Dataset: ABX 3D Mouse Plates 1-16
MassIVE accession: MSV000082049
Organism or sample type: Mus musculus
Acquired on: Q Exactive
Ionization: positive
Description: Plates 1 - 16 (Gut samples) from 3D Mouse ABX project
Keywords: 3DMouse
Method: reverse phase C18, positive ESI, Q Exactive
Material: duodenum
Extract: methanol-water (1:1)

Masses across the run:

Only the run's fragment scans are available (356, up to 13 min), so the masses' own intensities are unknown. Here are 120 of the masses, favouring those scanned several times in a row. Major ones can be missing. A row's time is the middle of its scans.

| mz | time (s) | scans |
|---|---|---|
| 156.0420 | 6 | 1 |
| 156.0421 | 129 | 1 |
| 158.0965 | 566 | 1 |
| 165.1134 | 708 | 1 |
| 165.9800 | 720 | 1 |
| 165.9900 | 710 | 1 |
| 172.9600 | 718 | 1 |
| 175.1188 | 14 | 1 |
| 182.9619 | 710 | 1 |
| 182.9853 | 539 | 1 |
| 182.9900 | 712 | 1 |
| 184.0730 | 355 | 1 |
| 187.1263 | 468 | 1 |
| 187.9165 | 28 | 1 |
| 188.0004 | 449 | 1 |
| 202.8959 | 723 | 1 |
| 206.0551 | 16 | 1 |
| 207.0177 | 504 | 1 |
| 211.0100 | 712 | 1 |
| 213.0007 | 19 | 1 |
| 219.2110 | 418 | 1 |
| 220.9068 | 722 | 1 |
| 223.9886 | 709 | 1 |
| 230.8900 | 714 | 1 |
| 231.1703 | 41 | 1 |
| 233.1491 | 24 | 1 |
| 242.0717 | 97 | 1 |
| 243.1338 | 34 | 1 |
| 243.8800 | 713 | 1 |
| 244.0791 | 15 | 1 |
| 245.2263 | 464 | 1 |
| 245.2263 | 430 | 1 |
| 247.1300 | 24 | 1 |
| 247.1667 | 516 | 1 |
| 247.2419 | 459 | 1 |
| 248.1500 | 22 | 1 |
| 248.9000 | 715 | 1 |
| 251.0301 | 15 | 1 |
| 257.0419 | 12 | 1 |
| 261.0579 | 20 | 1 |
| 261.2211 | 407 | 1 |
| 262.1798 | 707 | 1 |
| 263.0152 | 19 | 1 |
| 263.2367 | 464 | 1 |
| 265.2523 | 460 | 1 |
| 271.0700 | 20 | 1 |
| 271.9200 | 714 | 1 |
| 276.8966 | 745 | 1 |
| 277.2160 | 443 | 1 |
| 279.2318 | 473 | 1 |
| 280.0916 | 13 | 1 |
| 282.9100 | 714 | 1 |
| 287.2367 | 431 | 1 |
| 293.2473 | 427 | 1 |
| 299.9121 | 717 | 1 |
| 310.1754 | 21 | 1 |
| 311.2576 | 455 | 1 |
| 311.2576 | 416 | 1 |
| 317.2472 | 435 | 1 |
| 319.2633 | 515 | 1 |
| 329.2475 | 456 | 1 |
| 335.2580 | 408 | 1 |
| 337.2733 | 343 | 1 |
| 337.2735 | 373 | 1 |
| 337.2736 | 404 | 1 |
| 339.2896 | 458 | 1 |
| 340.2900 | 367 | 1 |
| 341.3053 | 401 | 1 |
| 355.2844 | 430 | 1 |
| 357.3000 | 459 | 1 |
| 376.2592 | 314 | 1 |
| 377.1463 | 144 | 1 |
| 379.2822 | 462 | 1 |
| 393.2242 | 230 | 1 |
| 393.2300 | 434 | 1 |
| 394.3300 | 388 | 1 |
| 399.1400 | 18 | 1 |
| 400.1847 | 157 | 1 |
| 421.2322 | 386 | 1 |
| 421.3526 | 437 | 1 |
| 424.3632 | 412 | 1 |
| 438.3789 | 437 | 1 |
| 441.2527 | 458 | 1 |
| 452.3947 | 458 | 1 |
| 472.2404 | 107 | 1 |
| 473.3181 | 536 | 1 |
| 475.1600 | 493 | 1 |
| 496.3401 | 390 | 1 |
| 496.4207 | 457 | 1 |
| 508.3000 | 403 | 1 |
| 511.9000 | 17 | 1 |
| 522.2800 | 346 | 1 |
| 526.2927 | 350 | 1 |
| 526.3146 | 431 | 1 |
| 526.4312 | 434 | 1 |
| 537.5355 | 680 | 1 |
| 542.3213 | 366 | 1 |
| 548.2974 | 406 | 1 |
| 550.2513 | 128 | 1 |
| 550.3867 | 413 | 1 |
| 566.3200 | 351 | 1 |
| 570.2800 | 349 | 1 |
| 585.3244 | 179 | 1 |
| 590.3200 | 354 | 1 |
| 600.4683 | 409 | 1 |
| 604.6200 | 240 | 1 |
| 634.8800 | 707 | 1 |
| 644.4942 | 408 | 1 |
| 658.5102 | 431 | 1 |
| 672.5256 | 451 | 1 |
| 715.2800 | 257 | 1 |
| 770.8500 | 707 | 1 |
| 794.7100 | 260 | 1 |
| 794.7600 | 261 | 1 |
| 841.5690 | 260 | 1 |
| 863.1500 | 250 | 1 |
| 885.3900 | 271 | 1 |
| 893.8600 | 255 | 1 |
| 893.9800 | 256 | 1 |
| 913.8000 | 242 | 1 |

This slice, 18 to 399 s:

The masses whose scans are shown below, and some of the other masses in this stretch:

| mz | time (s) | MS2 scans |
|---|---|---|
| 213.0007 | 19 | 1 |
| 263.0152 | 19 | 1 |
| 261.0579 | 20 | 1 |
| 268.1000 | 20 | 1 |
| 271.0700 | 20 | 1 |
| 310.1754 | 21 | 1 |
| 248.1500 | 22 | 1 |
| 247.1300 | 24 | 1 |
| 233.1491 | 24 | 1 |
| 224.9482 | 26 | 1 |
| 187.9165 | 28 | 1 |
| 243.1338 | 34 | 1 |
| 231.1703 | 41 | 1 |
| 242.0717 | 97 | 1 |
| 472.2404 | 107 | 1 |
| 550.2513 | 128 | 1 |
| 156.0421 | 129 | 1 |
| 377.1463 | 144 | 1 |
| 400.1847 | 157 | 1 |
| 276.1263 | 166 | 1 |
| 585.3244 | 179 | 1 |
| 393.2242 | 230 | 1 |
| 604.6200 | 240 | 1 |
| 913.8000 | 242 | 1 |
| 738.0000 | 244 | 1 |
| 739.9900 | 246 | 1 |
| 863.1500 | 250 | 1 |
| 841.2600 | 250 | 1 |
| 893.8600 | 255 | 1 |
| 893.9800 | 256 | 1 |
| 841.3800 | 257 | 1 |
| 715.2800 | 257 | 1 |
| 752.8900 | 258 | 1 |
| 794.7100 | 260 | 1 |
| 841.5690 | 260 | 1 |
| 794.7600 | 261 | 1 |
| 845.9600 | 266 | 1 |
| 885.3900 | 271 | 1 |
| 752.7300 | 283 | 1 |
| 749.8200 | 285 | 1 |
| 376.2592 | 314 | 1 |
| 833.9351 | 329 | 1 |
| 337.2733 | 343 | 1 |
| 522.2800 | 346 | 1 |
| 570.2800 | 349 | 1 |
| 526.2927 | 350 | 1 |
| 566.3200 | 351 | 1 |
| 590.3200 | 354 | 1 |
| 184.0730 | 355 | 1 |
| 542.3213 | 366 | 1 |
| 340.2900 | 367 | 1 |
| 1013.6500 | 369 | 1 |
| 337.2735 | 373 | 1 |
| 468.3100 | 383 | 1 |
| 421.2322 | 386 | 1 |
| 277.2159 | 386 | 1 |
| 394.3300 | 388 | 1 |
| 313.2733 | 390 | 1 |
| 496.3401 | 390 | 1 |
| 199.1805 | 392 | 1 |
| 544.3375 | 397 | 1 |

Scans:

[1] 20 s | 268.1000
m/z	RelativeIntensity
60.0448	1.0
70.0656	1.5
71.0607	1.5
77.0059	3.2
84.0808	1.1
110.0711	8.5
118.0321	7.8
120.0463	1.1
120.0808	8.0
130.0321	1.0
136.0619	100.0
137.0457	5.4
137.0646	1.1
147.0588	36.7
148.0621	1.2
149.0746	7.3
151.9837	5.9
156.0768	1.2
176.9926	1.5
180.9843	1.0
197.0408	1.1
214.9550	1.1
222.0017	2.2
Fragments with one fitting formula: 120.0808 C8H10N+, 110.0711 C5H8N3+. No confident formula. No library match.

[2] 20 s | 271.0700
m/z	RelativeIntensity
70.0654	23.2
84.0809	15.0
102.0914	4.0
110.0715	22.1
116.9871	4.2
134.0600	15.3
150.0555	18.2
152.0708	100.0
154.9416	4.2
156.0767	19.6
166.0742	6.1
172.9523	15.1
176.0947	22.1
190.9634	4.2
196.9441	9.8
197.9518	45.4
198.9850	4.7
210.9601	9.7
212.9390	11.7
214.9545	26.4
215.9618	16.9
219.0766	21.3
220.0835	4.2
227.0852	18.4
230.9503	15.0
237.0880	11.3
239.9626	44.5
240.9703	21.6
Fragments with one fitting formula: 156.0767 C6H10N3O2+, 152.0708 C8H10NO2+, 110.0715 C5H8N3+, 84.0809 C5H10N+, 70.0654 C4H8N+. Commonly read as 110.0715 (histidine immonium), 84.0809 (lysine or pipecolate immonium), 70.0654 (proline immonium), though other structures fit. No confident formula. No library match.

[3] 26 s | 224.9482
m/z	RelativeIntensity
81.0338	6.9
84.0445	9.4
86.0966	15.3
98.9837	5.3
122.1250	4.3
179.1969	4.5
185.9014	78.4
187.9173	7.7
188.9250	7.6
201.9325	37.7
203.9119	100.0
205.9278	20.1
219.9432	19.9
Likely inorganic or metal-containing ion.

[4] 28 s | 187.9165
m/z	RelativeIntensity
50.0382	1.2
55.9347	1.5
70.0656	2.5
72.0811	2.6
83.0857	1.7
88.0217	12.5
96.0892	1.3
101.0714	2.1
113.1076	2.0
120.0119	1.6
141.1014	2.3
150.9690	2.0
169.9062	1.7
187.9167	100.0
Mass differences fit H2O to 169.9062. No confident formula. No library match.

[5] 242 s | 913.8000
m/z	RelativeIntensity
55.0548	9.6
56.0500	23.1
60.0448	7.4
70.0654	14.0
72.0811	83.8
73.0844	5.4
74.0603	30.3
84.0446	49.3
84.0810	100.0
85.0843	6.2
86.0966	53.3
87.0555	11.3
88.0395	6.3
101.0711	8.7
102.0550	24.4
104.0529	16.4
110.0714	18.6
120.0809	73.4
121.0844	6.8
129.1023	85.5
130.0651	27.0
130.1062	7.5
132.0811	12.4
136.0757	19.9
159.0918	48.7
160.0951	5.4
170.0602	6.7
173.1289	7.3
Fragments with one fitting formula: 173.1289 C8H17N2O2+, 159.0918 C10H11N2+, 136.0757 C8H10NO+, 132.0811 C9H10N+, 130.0651 C9H8N+, 129.1023 C6H13N2O+, 120.0809 C8H10N+, 110.0714 C5H8N3+, 102.0550 C4H8NO2+, 101.0711 C4H9N2O+, 88.0395 C3H6NO2+, 87.0555 C3H7N2O+, 86.0966 C5H12N+, 84.0810 C5H10N+, 84.0446 C4H6NO+, 74.0603 C3H8NO+, 72.0811 C4H10N+, 70.0654 C4H8N+, 60.0448 C2H6NO+, 56.0500 C3H6N+, 55.0548 C4H7+. Commonly read as 159.0918 (tryptophan immonium), 136.0757 (tyrosine immonium), 130.0651 (indole methylene), though other structures fit. No confident formula. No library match.

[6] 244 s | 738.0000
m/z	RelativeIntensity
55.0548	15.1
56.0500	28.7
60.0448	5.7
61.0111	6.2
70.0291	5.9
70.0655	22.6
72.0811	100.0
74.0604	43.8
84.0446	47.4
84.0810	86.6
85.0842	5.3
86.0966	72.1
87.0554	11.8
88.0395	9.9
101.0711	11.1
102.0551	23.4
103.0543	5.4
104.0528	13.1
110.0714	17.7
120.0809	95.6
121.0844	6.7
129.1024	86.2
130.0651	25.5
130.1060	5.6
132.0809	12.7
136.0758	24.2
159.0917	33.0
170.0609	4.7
Fragments with one fitting formula: 159.0917 C10H11N2+, 136.0758 C8H10NO+, 132.0809 C9H10N+, 130.0651 C9H8N+, 129.1024 C6H13N2O+, 120.0809 C8H10N+, 110.0714 C5H8N3+, 103.0543 C8H7+, 102.0551 C4H8NO2+, 101.0711 C4H9N2O+, 88.0395 C3H6NO2+, 87.0554 C3H7N2O+, 86.0966 C5H12N+, 84.0810 C5H10N+, 84.0446 C4H6NO+, 74.0604 C3H8NO+, 72.0811 C4H10N+, 70.0655 C4H8N+, 70.0291 C3H4NO+, 60.0448 C2H6NO+, 56.0500 C3H6N+, 55.0548 C4H7+. Commonly read as 159.0917 (tryptophan immonium), 136.0758 (tyrosine immonium), 130.0651 (indole methylene), though other structures fit. No confident formula. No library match.

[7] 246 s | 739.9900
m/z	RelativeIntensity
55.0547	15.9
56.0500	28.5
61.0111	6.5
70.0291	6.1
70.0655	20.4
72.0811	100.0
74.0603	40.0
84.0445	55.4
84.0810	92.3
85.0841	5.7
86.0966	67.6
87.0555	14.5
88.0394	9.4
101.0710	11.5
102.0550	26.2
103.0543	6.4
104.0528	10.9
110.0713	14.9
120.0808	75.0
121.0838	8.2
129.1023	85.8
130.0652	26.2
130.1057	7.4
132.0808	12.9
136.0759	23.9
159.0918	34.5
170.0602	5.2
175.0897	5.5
Fragments with one fitting formula: 159.0918 C10H11N2+, 136.0759 C8H10NO+, 132.0808 C9H10N+, 130.0652 C9H8N+, 129.1023 C6H13N2O+, 120.0808 C8H10N+, 110.0713 C5H8N3+, 103.0543 C8H7+, 102.0550 C4H8NO2+, 101.0710 C4H9N2O+, 88.0394 C3H6NO2+, 87.0555 C3H7N2O+, 86.0966 C5H12N+, 84.0810 C5H10N+, 84.0445 C4H6NO+, 74.0603 C3H8NO+, 72.0811 C4H10N+, 70.0655 C4H8N+, 70.0291 C3H4NO+, 56.0500 C3H6N+, 55.0547 C4H7+. Commonly read as 159.0918 (tryptophan immonium), 136.0759 (tyrosine immonium), 130.0652 (indole methylene), though other structures fit. No confident formula. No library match.

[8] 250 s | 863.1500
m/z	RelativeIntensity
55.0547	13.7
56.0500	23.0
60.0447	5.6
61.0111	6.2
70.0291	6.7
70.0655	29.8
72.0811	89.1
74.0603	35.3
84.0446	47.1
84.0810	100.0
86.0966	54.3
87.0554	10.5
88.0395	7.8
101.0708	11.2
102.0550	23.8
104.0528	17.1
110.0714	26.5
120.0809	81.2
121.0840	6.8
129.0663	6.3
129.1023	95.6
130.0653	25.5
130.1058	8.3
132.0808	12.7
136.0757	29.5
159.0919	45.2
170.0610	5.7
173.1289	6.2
Fragments with one fitting formula: 173.1289 C8H17N2O2+, 159.0919 C10H11N2+, 136.0757 C8H10NO+, 132.0808 C9H10N+, 130.0653 C9H8N+, 129.1023 C6H13N2O+, 129.0663 C5H9N2O2+, 120.0809 C8H10N+, 110.0714 C5H8N3+, 102.0550 C4H8NO2+, 101.0708 C4H9N2O+, 88.0395 C3H6NO2+, 87.0554 C3H7N2O+, 86.0966 C5H12N+, 84.0810 C5H10N+, 84.0446 C4H6NO+, 74.0603 C3H8NO+, 72.0811 C4H10N+, 70.0655 C4H8N+, 70.0291 C3H4NO+, 60.0447 C2H6NO+, 56.0500 C3H6N+, 55.0547 C4H7+. Commonly read as 159.0919 (tryptophan immonium), 136.0757 (tyrosine immonium), 130.0653 (indole methylene), though other structures fit. No confident formula. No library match.

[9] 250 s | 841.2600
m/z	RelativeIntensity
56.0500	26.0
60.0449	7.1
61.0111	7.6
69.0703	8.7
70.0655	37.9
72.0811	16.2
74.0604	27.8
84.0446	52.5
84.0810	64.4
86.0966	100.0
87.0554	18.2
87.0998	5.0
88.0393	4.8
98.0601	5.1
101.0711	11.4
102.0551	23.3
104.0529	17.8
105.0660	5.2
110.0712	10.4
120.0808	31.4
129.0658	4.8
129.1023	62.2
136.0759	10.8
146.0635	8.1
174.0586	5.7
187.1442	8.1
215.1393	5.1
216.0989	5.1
Fragments with one fitting formula: 136.0759 C8H10NO+, 129.1023 C6H13N2O+, 120.0808 C8H10N+, 110.0712 C5H8N3+, 105.0660 C3H9N2O2+, 102.0551 C4H8NO2+, 101.0711 C4H9N2O+, 98.0601 C5H8NO+, 87.0554 C3H7N2O+, 86.0966 C5H12N+, 84.0810 C5H10N+, 84.0446 C4H6NO+, 74.0604 C3H8NO+, 72.0811 C4H10N+, 70.0655 C4H8N+, 69.0703 C5H9+, 60.0449 C2H6NO+, 56.0500 C3H6N+. Commonly read as 120.0808 (phenylalanine immonium), 86.0966 (leucine or isoleucine immonium), 84.0810 (lysine or pipecolate immonium), though other structures fit. No confident formula. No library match.

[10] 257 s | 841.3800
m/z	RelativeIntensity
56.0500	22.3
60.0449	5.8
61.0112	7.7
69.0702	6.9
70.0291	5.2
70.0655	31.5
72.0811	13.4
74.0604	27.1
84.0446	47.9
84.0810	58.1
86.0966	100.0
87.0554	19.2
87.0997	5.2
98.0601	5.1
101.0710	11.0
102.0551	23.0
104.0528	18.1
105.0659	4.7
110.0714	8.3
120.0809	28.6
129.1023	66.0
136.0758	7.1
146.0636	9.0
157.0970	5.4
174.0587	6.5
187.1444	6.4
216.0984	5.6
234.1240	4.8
Fragments with one fitting formula: 157.0970 C7H13N2O2+, 136.0758 C8H10NO+, 129.1023 C6H13N2O+, 120.0809 C8H10N+, 110.0714 C5H8N3+, 102.0551 C4H8NO2+, 101.0710 C4H9N2O+, 98.0601 C5H8NO+, 87.0554 C3H7N2O+, 86.0966 C5H12N+, 84.0810 C5H10N+, 84.0446 C4H6NO+, 74.0604 C3H8NO+, 72.0811 C4H10N+, 70.0655 C4H8N+, 70.0291 C3H4NO+, 69.0702 C5H9+, 60.0449 C2H6NO+, 56.0500 C3H6N+. Commonly read as 120.0809 (phenylalanine immonium), 86.0966 (leucine or isoleucine immonium), 84.0810 (lysine or pipecolate immonium), though other structures fit. No confident formula. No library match.

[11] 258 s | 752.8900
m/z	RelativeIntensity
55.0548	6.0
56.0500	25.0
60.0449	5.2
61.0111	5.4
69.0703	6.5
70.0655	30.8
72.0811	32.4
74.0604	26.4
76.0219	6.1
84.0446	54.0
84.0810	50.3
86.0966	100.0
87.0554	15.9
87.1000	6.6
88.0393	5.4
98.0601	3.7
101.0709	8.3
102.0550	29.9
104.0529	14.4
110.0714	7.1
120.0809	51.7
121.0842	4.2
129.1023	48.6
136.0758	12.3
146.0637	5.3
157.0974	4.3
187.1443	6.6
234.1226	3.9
Fragments with one fitting formula: 136.0758 C8H10NO+, 129.1023 C6H13N2O+, 120.0809 C8H10N+, 110.0714 C5H8N3+, 102.0550 C4H8NO2+, 101.0709 C4H9N2O+, 88.0393 C3H6NO2+, 87.0554 C3H7N2O+, 86.0966 C5H12N+, 84.0810 C5H10N+, 84.0446 C4H6NO+, 74.0604 C3H8NO+, 72.0811 C4H10N+, 70.0655 C4H8N+, 69.0703 C5H9+, 60.0449 C2H6NO+, 56.0500 C3H6N+, 55.0548 C4H7+. Commonly read as 120.0809 (phenylalanine immonium), 86.0966 (leucine or isoleucine immonium), 84.0810 (lysine or pipecolate immonium), though other structures fit. No confident formula. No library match.

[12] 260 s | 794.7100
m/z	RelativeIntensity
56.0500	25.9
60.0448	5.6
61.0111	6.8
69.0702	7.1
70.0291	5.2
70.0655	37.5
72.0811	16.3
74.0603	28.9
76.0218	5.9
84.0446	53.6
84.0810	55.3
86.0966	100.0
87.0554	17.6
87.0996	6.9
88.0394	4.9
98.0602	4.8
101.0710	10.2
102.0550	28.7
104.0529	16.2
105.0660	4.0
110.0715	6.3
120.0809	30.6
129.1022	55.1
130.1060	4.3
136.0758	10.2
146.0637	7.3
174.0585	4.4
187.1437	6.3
Fragments with one fitting formula: 136.0758 C8H10NO+, 129.1022 C6H13N2O+, 120.0809 C8H10N+, 110.0715 C5H8N3+, 102.0550 C4H8NO2+, 101.0710 C4H9N2O+, 87.0554 C3H7N2O+, 86.0966 C5H12N+, 84.0810 C5H10N+, 84.0446 C4H6NO+, 74.0603 C3H8NO+, 72.0811 C4H10N+, 70.0655 C4H8N+, 70.0291 C3H4NO+, 69.0702 C5H9+, 60.0448 C2H6NO+, 56.0500 C3H6N+. Commonly read as 120.0809 (phenylalanine immonium), 86.0966 (leucine or isoleucine immonium), 84.0810 (lysine or pipecolate immonium), though other structures fit. No confident formula. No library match.

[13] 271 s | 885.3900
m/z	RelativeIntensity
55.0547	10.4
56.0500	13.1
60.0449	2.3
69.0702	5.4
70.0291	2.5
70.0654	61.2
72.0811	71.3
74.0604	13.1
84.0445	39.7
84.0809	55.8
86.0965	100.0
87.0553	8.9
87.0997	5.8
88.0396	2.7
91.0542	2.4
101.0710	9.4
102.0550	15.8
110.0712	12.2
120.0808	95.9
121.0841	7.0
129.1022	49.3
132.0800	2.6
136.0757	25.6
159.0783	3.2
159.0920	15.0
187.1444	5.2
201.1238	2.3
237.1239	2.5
Fragments with one fitting formula: 159.0920 C10H11N2+, 136.0757 C8H10NO+, 129.1022 C6H13N2O+, 120.0808 C8H10N+, 110.0712 C5H8N3+, 102.0550 C4H8NO2+, 101.0710 C4H9N2O+, 87.0553 C3H7N2O+, 86.0965 C5H12N+, 84.0809 C5H10N+, 84.0445 C4H6NO+, 74.0604 C3H8NO+, 72.0811 C4H10N+, 70.0654 C4H8N+, 69.0702 C5H9+, 56.0500 C3H6N+, 55.0547 C4H7+. Commonly read as 159.0920 (tryptophan immonium), 136.0757 (tyrosine immonium), 120.0808 (phenylalanine immonium), though other structures fit. No confident formula. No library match.

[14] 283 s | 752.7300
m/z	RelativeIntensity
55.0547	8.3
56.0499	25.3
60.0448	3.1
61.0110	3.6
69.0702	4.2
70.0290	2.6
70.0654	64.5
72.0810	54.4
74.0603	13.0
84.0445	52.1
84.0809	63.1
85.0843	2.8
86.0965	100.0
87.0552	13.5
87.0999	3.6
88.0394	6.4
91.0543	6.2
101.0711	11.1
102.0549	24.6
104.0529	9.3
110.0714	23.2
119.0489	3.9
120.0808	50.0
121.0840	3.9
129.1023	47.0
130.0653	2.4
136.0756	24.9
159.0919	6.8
Fragments with one fitting formula: 159.0919 C10H11N2+, 136.0756 C8H10NO+, 129.1023 C6H13N2O+, 120.0808 C8H10N+, 110.0714 C5H8N3+, 102.0549 C4H8NO2+, 101.0711 C4H9N2O+, 91.0543 C7H7+, 88.0394 C3H6NO2+, 87.0552 C3H7N2O+, 86.0965 C5H12N+, 84.0809 C5H10N+, 84.0445 C4H6NO+, 74.0603 C3H8NO+, 72.0810 C4H10N+, 70.0654 C4H8N+, 56.0499 C3H6N+, 55.0547 C4H7+. Commonly read as 136.0756 (tyrosine immonium), 120.0808 (phenylalanine immonium), 110.0714 (histidine immonium), though other structures fit. Tentative formulas, best first: C51H94NO2+, score 0.36. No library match.

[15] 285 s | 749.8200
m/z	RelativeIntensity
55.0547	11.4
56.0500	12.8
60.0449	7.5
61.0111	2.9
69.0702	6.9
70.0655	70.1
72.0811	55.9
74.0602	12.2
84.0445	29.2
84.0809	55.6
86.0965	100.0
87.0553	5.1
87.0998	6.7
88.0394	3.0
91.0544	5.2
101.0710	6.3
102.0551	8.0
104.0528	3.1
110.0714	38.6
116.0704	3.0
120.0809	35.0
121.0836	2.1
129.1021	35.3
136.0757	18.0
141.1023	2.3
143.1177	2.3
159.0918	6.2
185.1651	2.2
Fragments with one fitting formula: 159.0918 C10H11N2+, 136.0757 C8H10NO+, 129.1021 C6H13N2O+, 120.0809 C8H10N+, 110.0714 C5H8N3+, 102.0551 C4H8NO2+, 101.0710 C4H9N2O+, 91.0544 C7H7+, 87.0553 C3H7N2O+, 86.0965 C5H12N+, 84.0809 C5H10N+, 84.0445 C4H6NO+, 74.0602 C3H8NO+, 72.0811 C4H10N+, 70.0655 C4H8N+, 69.0702 C5H9+, 60.0449 C2H6NO+, 56.0500 C3H6N+, 55.0547 C4H7+. Commonly read as 136.0757 (tyrosine immonium), 120.0809 (phenylalanine immonium), 110.0714 (histidine immonium), though other structures fit. No confident formula. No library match.

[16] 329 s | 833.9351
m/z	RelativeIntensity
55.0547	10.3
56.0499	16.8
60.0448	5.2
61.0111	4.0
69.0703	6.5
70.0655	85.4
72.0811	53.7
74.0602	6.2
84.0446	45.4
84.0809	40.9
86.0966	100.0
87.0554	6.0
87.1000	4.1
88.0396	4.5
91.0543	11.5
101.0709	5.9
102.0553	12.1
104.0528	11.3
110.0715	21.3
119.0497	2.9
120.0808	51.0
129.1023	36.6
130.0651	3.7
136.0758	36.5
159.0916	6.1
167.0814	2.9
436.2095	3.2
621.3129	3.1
Fragments with one fitting formula: 159.0916 C10H11N2+, 136.0758 C8H10NO+, 129.1023 C6H13N2O+, 120.0808 C8H10N+, 110.0715 C5H8N3+, 102.0553 C4H8NO2+, 101.0709 C4H9N2O+, 91.0543 C7H7+, 87.0554 C3H7N2O+, 86.0966 C5H12N+, 84.0809 C5H10N+, 84.0446 C4H6NO+, 74.0602 C3H8NO+, 72.0811 C4H10N+, 70.0655 C4H8N+, 69.0703 C5H9+, 60.0448 C2H6NO+, 56.0499 C3H6N+, 55.0547 C4H7+. Commonly read as 136.0758 (tyrosine immonium), 120.0808 (phenylalanine immonium), 110.0715 (histidine immonium), though other structures fit. No confident formula. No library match.

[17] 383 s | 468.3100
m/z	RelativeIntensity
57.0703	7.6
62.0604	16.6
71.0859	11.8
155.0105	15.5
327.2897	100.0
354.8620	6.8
Fragments are those of a lysophosphatidylethanolamine. Mass fits LPE 17:0, C22H46NO7P, as [M+H]+. Branching and the place of the chain on the backbone are not determined.
Peaks:
57.0703 C4H9+
62.0604 C2H8NO+
71.0859 C5H11+
155.0105 C3H8O5P+
327.2897 C20H39O3+

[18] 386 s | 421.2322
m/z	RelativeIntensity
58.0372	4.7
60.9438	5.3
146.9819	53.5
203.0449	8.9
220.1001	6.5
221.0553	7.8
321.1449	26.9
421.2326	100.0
Likely formula C18H39O7P ([M+Na]+, ion C18H39NaO7P+). Class: Organic phosphoric acids and derivatives.
Peaks:
146.9819 C2H5NaO4P+
203.0449 C6H13NaO4P+
221.0553 C6H15NaO5P+
321.1449 C12H27NaO6P+
421.2326 C18H39NaO7P+ (precursor)
Structure candidates for C18H39O7P [M+Na]+, most likely first:
Tri(butoxyethyl)phosphate, CCCCOCCOP(=O)(OCCOCCCC)OCCOCCCC 17%
none of these 83%

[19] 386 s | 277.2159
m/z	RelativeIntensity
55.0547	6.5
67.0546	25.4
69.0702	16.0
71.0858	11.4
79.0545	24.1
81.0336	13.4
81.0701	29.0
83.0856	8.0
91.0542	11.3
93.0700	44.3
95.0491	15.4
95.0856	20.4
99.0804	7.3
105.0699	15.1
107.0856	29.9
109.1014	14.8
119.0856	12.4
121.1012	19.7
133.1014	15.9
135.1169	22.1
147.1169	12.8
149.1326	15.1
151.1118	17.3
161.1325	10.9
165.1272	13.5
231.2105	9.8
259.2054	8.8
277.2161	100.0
The ion is C18H29O2+.
Peaks:
55.0547 C4H7+
67.0546 C5H7+
69.0702 C5H9+
71.0858 C5H11+
79.0545 C6H7+
81.0336 C5H5O+
81.0701 C6H9+
83.0856 C6H11+
91.0542 C7H7+
93.0700 C7H9+
95.0491 C6H7O+
95.0856 C7H11+
99.0804 C6H11O+
105.0699 C8H9+
107.0856 C8H11+
109.1014 C8H13+
119.0856 C9H11+
121.1012 C9H13+
133.1014 C10H13+
135.1169 C10H15+
147.1169 C11H15+
149.1326 C11H17+
151.1118 C10H15O+
161.1325 C12H17+
165.1272 C11H17O+
231.2105 C17H27+ (CH2O2 lost)
259.2054 C18H27O+ (H2O lost)
277.2161 C18H29O2+ (precursor)

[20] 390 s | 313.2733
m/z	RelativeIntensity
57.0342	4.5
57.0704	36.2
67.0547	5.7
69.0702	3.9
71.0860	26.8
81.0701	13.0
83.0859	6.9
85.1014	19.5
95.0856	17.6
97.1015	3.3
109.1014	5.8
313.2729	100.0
The ion is C19H37O3+. Class: Glycerolipids.
Peaks:
57.0342 C3H5O+
57.0704 C4H9+
67.0547 C5H7+
69.0702 C5H9+
71.0860 C5H11+
81.0701 C6H9+
83.0859 C6H11+
85.1014 C6H13+
95.0856 C7H11+
97.1015 C7H13+
109.1014 C8H13+
313.2729 C19H37O3+ (precursor)

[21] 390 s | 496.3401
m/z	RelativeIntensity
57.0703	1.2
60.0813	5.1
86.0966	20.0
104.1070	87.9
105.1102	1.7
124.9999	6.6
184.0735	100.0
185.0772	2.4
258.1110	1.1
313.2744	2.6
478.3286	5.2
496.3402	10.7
Fragments are those of a lysophosphatidylcholine. Mass fits LPC 16:0, C24H50NO7P, as [M+H]+.
Peaks:
60.0813 C3H10N+
86.0966 C5H12N+
104.1070 C5H14NO+
124.9999 C2H6O4P+
184.0735 C5H15NO4P+
478.3286 C24H49NO6P+ (H2O lost)
496.3402 C24H51NO7P+ (precursor)

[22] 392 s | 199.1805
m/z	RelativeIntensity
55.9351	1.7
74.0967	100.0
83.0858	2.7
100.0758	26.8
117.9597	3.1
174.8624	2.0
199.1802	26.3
Likely formula C11H22N2O ([M+H]+, ion C11H23N2O+). Class: Organic carbonic acids and derivatives.
Peaks:
74.0967 C4H12N+
100.0758 C5H10NO+ (C6H13N lost)
199.1802 C11H23N2O+ (precursor)
Structure candidates for C11H22N2O [M+H]+, most likely first:
3-cyclohexyl-1,1-diethylurea, CCN(CC)C(=O)NC1CCCCC1 20%
none of these 80%

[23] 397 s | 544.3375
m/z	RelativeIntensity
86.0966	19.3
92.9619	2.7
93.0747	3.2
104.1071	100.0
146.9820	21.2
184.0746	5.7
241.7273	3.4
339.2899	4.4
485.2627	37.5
C26H52NO7P, seen as [M+Na]+: LPC 18:1. Class: lysophosphatidylcholine.
Peaks:
86.0966 C5H12N+
104.1071 C5H14NO+
146.9820 C2H5NaO4P+
339.2899 C21H39O3+
485.2627 C23H43NaO7P+ (C3H9N lost)

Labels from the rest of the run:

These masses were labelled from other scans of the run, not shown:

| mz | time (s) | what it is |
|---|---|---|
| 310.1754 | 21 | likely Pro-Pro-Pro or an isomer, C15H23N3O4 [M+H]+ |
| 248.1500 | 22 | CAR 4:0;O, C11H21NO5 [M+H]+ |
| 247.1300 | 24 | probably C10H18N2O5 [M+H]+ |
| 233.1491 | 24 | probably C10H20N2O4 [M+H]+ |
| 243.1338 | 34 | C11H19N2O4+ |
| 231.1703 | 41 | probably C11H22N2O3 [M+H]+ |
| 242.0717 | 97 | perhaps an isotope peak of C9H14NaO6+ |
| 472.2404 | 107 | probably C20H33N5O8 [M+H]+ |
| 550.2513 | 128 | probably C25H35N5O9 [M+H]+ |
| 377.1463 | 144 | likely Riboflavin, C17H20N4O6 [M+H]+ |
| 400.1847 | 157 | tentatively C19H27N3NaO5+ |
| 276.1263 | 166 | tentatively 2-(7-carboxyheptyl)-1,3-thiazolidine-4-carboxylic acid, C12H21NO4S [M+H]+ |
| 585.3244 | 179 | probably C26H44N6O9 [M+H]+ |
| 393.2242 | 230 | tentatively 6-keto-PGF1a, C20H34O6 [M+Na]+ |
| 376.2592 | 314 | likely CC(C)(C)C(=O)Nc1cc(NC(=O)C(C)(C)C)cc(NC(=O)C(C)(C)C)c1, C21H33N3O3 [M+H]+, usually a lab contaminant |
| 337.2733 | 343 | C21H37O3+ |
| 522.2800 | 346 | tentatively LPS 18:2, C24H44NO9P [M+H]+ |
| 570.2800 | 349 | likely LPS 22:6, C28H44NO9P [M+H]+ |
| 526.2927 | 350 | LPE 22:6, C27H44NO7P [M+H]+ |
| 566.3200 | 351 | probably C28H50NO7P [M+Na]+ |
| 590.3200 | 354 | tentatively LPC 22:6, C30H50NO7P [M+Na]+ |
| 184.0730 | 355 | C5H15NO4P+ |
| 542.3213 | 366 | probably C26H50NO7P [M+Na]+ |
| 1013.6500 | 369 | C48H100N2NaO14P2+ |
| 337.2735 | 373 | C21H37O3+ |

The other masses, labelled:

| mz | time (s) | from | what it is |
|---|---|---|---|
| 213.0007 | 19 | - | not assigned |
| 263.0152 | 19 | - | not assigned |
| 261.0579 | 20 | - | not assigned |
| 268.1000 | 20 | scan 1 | not assigned |
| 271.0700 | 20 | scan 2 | not assigned |
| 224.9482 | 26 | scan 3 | probably an inorganic or metal-containing ion |
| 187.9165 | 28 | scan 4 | not assigned |
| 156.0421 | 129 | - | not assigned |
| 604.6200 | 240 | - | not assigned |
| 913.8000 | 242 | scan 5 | not assigned |
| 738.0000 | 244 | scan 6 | not assigned |
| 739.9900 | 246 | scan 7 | not assigned |
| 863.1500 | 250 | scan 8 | not assigned |
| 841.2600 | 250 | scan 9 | not assigned |
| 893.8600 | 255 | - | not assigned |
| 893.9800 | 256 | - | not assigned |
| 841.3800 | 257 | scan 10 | not assigned |
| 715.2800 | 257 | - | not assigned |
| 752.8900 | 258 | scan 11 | not assigned |
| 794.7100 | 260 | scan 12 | not assigned |
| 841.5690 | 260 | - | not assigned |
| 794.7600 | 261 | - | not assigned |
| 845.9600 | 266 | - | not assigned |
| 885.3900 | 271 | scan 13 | not assigned |
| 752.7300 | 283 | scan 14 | not assigned |
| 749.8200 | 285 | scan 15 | not assigned |
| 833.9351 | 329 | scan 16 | not assigned |
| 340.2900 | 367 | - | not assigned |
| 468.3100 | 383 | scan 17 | LPE 17:0, C22H46NO7P [M+H]+ |
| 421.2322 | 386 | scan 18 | probably C18H39O7P [M+Na]+ |
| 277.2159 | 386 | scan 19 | C18H29O2+ |
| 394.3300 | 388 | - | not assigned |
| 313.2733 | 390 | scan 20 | C19H37O3+ |
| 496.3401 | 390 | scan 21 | LPC 16:0, C24H50NO7P [M+H]+ |
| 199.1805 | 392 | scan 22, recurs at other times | probably C11H22N2O [M+H]+ (perhaps background, or a peak's tail) |
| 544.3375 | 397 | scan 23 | putatively LPC 18:1, C26H52NO7P [M+Na]+ |